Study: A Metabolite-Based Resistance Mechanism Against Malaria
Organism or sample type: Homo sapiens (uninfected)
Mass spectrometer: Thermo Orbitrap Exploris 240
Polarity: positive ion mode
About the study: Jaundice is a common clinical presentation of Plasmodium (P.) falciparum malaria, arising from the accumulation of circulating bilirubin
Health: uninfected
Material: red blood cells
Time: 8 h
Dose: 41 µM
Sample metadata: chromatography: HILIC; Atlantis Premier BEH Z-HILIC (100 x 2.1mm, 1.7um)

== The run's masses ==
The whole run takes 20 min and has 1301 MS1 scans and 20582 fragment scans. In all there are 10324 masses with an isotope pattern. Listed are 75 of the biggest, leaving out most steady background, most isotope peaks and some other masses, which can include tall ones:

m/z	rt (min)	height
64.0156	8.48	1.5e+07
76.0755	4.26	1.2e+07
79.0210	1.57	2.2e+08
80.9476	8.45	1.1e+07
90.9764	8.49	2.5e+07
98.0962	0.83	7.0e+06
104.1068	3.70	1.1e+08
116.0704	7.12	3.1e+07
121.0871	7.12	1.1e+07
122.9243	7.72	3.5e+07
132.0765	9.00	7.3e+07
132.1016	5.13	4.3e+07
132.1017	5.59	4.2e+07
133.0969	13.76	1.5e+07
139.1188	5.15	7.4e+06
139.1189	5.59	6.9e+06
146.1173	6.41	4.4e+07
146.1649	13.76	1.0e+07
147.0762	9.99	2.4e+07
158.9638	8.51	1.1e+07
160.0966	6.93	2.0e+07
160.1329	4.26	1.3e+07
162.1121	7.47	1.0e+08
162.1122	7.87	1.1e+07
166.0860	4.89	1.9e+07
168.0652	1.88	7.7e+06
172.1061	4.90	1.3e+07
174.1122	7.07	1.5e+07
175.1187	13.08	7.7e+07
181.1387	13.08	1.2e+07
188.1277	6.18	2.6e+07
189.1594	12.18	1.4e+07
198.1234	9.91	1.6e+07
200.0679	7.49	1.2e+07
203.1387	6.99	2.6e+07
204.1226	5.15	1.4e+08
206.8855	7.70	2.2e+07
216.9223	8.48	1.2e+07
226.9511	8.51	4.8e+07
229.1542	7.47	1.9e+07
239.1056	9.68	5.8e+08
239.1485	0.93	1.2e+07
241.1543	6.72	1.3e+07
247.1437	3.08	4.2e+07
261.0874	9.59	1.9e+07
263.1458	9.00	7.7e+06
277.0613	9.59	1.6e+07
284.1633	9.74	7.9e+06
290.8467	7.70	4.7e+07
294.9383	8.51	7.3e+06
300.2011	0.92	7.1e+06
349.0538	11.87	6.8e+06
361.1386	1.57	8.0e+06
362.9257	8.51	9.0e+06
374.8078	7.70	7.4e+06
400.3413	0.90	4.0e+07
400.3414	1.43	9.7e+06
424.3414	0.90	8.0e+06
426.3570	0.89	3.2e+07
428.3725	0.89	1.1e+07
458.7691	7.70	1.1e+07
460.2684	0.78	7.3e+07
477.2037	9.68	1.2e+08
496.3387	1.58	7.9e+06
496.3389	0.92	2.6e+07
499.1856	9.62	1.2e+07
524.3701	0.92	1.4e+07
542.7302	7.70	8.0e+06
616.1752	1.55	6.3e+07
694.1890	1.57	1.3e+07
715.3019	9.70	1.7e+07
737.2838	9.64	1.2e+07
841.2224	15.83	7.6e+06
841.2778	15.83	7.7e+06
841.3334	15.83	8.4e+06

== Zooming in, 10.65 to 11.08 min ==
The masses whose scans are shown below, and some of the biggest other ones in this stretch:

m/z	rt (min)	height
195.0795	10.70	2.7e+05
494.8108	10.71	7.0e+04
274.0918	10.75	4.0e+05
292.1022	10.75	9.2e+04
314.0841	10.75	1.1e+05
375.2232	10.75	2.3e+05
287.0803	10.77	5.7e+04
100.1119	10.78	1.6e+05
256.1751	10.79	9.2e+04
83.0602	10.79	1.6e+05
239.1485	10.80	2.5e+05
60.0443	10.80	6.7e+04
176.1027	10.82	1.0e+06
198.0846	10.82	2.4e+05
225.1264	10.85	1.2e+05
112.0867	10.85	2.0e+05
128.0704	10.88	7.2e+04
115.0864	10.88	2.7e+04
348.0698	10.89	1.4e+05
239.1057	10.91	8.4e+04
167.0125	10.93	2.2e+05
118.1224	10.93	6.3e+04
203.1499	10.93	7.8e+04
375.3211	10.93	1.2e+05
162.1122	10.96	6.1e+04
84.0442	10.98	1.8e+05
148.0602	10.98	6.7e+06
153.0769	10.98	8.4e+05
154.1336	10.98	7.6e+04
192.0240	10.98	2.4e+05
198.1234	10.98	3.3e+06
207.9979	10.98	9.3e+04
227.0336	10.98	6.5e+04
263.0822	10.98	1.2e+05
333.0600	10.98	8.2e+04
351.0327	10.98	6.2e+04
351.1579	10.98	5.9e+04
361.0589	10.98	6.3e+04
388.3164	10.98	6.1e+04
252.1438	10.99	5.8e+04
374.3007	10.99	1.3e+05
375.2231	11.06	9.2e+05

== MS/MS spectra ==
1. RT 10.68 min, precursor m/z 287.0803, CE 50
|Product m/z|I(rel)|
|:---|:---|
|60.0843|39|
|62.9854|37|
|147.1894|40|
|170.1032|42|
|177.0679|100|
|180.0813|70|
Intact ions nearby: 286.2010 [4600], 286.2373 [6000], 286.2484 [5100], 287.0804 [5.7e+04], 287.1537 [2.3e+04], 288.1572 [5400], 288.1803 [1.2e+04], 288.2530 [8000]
Best ion formula, uncertain: C9H21O6P2+. A better scan would help confirm this.

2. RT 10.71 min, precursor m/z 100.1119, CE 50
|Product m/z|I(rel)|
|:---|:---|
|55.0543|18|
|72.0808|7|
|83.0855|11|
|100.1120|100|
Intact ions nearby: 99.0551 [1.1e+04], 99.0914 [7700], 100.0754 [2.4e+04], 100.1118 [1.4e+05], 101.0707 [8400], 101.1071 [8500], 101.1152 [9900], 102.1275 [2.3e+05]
Likely formula C6H13N ([M+H]+, ion C6H14N+).
Chance of each structure for C6H13N [M+H]+:
- Cyclohexylamine, NC1CCCCC1 0.12
- 2,2,3,3-tetramethylaziridine, CC1(C)NC1(C)C 0.04
- other 0.84
Annotated peaks:
- 55.0543 = C4H7+ (C2H7N lost)
- 72.0808 = C4H10N+ (C2H4 lost)
- 83.0855 = C6H11+ (NH3 lost)
- 100.1120 = precursor

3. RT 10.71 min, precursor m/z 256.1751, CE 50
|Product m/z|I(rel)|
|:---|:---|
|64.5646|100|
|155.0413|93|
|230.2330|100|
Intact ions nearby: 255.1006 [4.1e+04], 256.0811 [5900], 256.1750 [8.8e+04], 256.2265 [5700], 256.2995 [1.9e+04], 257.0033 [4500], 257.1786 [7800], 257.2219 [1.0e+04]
The ion is C10H26NO6+. This ion alone may not settle the call.

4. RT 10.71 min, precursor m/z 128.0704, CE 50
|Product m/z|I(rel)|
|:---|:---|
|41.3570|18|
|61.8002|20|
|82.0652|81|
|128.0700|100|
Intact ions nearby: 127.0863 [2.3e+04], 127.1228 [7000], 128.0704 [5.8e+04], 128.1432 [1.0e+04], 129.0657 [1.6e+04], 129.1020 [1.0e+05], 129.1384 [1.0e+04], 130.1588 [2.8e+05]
Likely formula C6H9NO2 ([M+H]+, ion C6H10NO2+). A better scan would help confirm this.
Chance of each structure for C6H9NO2 [M+H]+:
- 4-Methylene-proline, C=C1CNC(C(=O)O)C1 0.14
- 2,3,4,5-tetrahydropyridine-2-carboxylic acid, O=C(O)C1CCCC=N1 0.09
- 4-methyl-2-pyrroline-5-carboxylic acid, CC1C=CNC1C(=O)O 0.03
- other 0.74
Annotated peaks:
- 82.0652 = C5H8N+ (CH2O2 lost)
- 128.0700 = precursor

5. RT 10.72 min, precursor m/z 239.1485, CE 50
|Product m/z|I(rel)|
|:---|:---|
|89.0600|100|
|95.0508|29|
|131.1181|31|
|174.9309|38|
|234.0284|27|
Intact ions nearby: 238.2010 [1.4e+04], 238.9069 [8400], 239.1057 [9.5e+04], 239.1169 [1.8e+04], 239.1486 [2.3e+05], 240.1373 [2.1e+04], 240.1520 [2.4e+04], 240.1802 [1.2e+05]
The ion is C10H23O6+.

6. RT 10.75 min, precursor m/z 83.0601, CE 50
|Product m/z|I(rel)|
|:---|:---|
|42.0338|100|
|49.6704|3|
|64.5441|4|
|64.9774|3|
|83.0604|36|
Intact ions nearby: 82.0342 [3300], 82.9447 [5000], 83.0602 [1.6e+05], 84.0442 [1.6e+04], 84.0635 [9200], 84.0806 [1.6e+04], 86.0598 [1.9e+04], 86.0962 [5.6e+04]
The ion is C4H7N2+. A better scan would help confirm this.
Annotated peaks:
- 42.0338 = C2H4N+ (C2H3N lost)
- 83.0604 = precursor

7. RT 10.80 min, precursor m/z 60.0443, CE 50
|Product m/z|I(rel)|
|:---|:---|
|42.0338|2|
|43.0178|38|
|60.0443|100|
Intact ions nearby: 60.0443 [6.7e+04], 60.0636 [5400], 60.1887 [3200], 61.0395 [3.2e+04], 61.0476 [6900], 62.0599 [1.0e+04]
The ion is C2H6NO+.
Annotated peaks:
- 42.0338 = C2H4N+ (H2O lost)
- 43.0178 = C2H3O+ (NH3 lost)
- 60.0443 = precursor

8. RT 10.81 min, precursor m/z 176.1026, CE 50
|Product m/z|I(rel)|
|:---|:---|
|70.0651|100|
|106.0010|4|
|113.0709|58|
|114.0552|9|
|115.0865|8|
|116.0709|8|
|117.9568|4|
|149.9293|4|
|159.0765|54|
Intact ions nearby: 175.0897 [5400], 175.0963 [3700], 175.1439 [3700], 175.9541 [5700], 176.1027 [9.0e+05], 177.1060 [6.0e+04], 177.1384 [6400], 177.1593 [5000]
Citrulline, C6H13N3O3, [M+H]+, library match (level 2). SMILES NC(=O)NCCCC(N)C(=O)O.
Annotated peaks:
- 70.0651 = C4H8N+ (C2H6N2O3 lost)
- 113.0709 = C5H9N2O+ (CH5NO2 lost)
- 114.0552 = C5H8NO2+ (CH6N2O lost)
- 115.0865 = C5H11N2O+ (CH3NO2 lost)
- 116.0709 = C5H10NO2+ (*CCCC(N)C(=O)O)
- 159.0765 = C6H11N2O3+ (NH3 lost)

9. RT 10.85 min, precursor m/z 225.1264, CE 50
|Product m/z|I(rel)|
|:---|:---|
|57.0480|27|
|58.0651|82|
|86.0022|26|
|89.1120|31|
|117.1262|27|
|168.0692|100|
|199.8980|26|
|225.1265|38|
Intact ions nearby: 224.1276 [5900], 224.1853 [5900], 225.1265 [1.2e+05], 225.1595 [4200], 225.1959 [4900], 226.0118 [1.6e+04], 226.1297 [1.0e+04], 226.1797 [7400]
The ion is C8H21N2O3S+.
Annotated peaks:
- 58.0651 = C3H8N+ (C5H13NO3S lost)
- 168.0692 = C5H14NO3S+ (C3H7N lost)
- 225.1265 = precursor

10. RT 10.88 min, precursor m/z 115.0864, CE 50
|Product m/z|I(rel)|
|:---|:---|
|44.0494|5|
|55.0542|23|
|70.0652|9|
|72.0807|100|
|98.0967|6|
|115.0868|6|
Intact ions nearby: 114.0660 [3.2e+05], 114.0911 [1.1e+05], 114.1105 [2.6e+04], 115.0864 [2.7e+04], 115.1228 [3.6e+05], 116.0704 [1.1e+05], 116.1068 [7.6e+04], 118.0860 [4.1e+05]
Likely formula C5H10N2O ([M+H]+, ion C5H11N2O+). The spectrum may be mixed.
Annotated peaks:
- 44.0494 = C2H6N+ (C3H5NO lost)
- 55.0542 = C4H7+ (CH4N2O lost)
- 70.0652 = C4H8N+ (CH3NO lost)
- 72.0807 = C4H10N+ (HNCO lost)
- 115.0868 = precursor

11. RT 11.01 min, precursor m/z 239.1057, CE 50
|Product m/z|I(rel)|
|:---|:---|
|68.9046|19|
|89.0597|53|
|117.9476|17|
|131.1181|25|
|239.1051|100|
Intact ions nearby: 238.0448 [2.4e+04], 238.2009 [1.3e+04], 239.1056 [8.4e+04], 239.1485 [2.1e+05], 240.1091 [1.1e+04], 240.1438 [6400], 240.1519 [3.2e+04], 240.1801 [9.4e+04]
Likely 4-(2-Hydroxyethyl)-1-piperazineethanesulfonic acid, O=S(=O)(O)CCN1CCN(CCO)CC1 (C8H18N2O4S, [M+H]+). A better scan would help confirm this. The spectrum may be mixed.
Chance of each structure for C8H18N2O4S [M+H]+:
- 4-(2-Hydroxyethyl)-1-piperazineethanesulfonic acid, O=S(=O)(O)CCN1CCN(CCO)CC1 0.87
- other 0.13
Annotated peaks:
- 89.0597 = C4H9O2+ (C4H10N2O2S lost)
- 131.1181 = C6H15N2O+ (*N1CCN(CCO)CC1)
- 239.1051 = precursor

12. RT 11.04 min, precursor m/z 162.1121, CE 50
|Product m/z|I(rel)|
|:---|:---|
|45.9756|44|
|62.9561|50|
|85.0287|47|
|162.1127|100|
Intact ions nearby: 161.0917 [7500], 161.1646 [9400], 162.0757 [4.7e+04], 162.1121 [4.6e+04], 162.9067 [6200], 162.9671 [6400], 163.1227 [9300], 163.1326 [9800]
Best ion formula, uncertain: C7H16NO3+. The spectrum may be mixed.

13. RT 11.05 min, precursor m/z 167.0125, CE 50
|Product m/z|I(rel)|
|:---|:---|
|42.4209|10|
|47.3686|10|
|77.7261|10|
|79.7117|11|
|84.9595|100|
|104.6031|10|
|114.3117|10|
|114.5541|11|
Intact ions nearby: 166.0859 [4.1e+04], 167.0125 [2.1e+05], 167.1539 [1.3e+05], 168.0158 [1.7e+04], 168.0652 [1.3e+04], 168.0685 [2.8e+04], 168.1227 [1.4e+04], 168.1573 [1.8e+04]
Likely inorganic or metal-containing ion. A better scan would help confirm this.

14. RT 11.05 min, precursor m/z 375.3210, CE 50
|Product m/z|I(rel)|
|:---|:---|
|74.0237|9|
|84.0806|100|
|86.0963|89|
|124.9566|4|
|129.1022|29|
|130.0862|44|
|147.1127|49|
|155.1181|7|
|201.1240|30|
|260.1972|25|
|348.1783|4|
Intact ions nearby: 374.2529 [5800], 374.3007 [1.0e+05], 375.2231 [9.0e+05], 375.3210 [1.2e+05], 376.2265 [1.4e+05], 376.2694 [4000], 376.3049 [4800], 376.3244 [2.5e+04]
The ion is C20H43N2O4+. A better scan would help confirm this. The spectrum may be mixed.
Annotated peaks:
- 74.0237 = C2H4NO2+
- 84.0806 = C5H10N+
- 86.0963 = C5H12N+
- 129.1022 = C6H13N2O+
- 130.0862 = C6H12NO2+
- 147.1127 = C6H15N2O2+
- 155.1181 = C8H15N2O+
- 201.1240 = C9H17N2O3+

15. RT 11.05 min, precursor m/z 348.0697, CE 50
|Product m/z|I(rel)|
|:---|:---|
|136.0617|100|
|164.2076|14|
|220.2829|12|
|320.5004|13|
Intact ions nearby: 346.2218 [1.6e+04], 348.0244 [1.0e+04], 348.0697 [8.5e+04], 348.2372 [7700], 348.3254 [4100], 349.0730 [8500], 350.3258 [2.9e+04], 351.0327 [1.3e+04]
Likely formula C10H14N5O7P ([M+H]+, ion C10H15N5O7P+). A better scan would help confirm this.
Chance of each structure for C10H14N5O7P [M+H]+:
- adenosine 5'-monophosphate, Nc1ncnc2c1ncn2C1OC(COP(=O)(O)O)C(O)C1O 0.43
- 2'-Adenylic acid, Nc1ncnc2c1ncn2C1OC(CO)C(O)C1OP(=O)(O)O 0.11
- 3'-AMP, Nc1ncnc2c1ncn2C1OC(CO)C(OP(=O)(O)O)C1O 0.03
- other 0.43
Annotated peaks:
- 136.0617 = C5H6N5+

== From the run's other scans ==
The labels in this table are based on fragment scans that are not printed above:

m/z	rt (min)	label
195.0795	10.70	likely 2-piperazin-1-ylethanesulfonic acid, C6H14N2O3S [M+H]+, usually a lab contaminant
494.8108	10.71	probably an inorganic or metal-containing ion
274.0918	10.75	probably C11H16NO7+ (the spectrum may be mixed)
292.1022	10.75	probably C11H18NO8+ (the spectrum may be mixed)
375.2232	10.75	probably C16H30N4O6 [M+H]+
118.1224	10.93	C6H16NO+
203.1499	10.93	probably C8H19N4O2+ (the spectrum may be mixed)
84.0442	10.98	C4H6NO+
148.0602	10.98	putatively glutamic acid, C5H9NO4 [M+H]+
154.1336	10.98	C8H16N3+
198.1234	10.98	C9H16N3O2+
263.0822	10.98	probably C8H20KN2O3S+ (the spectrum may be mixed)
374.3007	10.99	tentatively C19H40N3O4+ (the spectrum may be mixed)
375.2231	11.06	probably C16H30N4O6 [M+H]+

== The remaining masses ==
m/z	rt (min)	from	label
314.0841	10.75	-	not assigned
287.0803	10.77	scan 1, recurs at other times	tentatively C9H21O6P2+ (perhaps background, or a peak's tail)
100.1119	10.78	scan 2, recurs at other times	probably C6H13N [M+H]+ (perhaps background, or a peak's tail)
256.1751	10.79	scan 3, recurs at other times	probably C10H26NO6+ (perhaps background, or a peak's tail)
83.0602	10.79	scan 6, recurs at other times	probably C4H7N2+ (perhaps background, or a peak's tail)
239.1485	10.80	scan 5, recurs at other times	probably C10H23O6+ (perhaps background, or a peak's tail)
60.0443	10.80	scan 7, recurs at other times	C2H6NO+ (perhaps background, or a peak's tail)
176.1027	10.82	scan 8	putatively Citrulline, C6H13N3O3 [M+H]+
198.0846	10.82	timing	probably [M+Na]+ of the molecule that gives 176.1027 (putatively Citrulline)
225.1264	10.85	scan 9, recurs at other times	C8H21N2O3S+ (perhaps background, or a peak's tail)
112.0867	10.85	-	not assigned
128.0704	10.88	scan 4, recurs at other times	probably C6H9NO2 [M+H]+ (perhaps background, or a peak's tail)
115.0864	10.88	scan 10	probably C5H10N2O [M+H]+ (the spectrum may be mixed)
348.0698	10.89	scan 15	probably C10H14N5O7P [M+H]+
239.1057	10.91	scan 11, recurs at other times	likely 4-(2-Hydroxyethyl)-1-piperazineethanesulfonic acid, C8H18N2O4S [M+H]+ (the spectrum may be mixed), usually a lab contaminant (perhaps background, or a peak's tail)
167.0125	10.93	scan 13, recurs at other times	probably an inorganic or metal-containing ion (perhaps background, or a peak's tail)
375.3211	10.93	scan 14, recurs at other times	probably C20H43N2O4+ (the spectrum may be mixed) (perhaps background, or a peak's tail)
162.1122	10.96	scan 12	tentatively C7H16NO3+ (the spectrum may be mixed)
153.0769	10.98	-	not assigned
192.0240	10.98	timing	probably [M+2Na-H]+ of the molecule that gives 148.0602 (putatively glutamic acid)
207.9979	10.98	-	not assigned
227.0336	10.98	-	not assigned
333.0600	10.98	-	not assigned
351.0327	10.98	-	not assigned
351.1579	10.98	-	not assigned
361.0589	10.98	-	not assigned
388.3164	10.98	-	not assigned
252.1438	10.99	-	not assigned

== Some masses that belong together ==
- At 10.82 min, 2 masses probably come from one molecule, putatively Citrulline (C6H13N3O3): 176.1027 [M+H]+ and 198.0846 [M+Na]+.
- At 10.98 min, 2 masses probably come from one molecule, putatively glutamic acid (C5H9NO4): 148.0602 [M+H]+ and 192.0240 [M+2Na-H]+.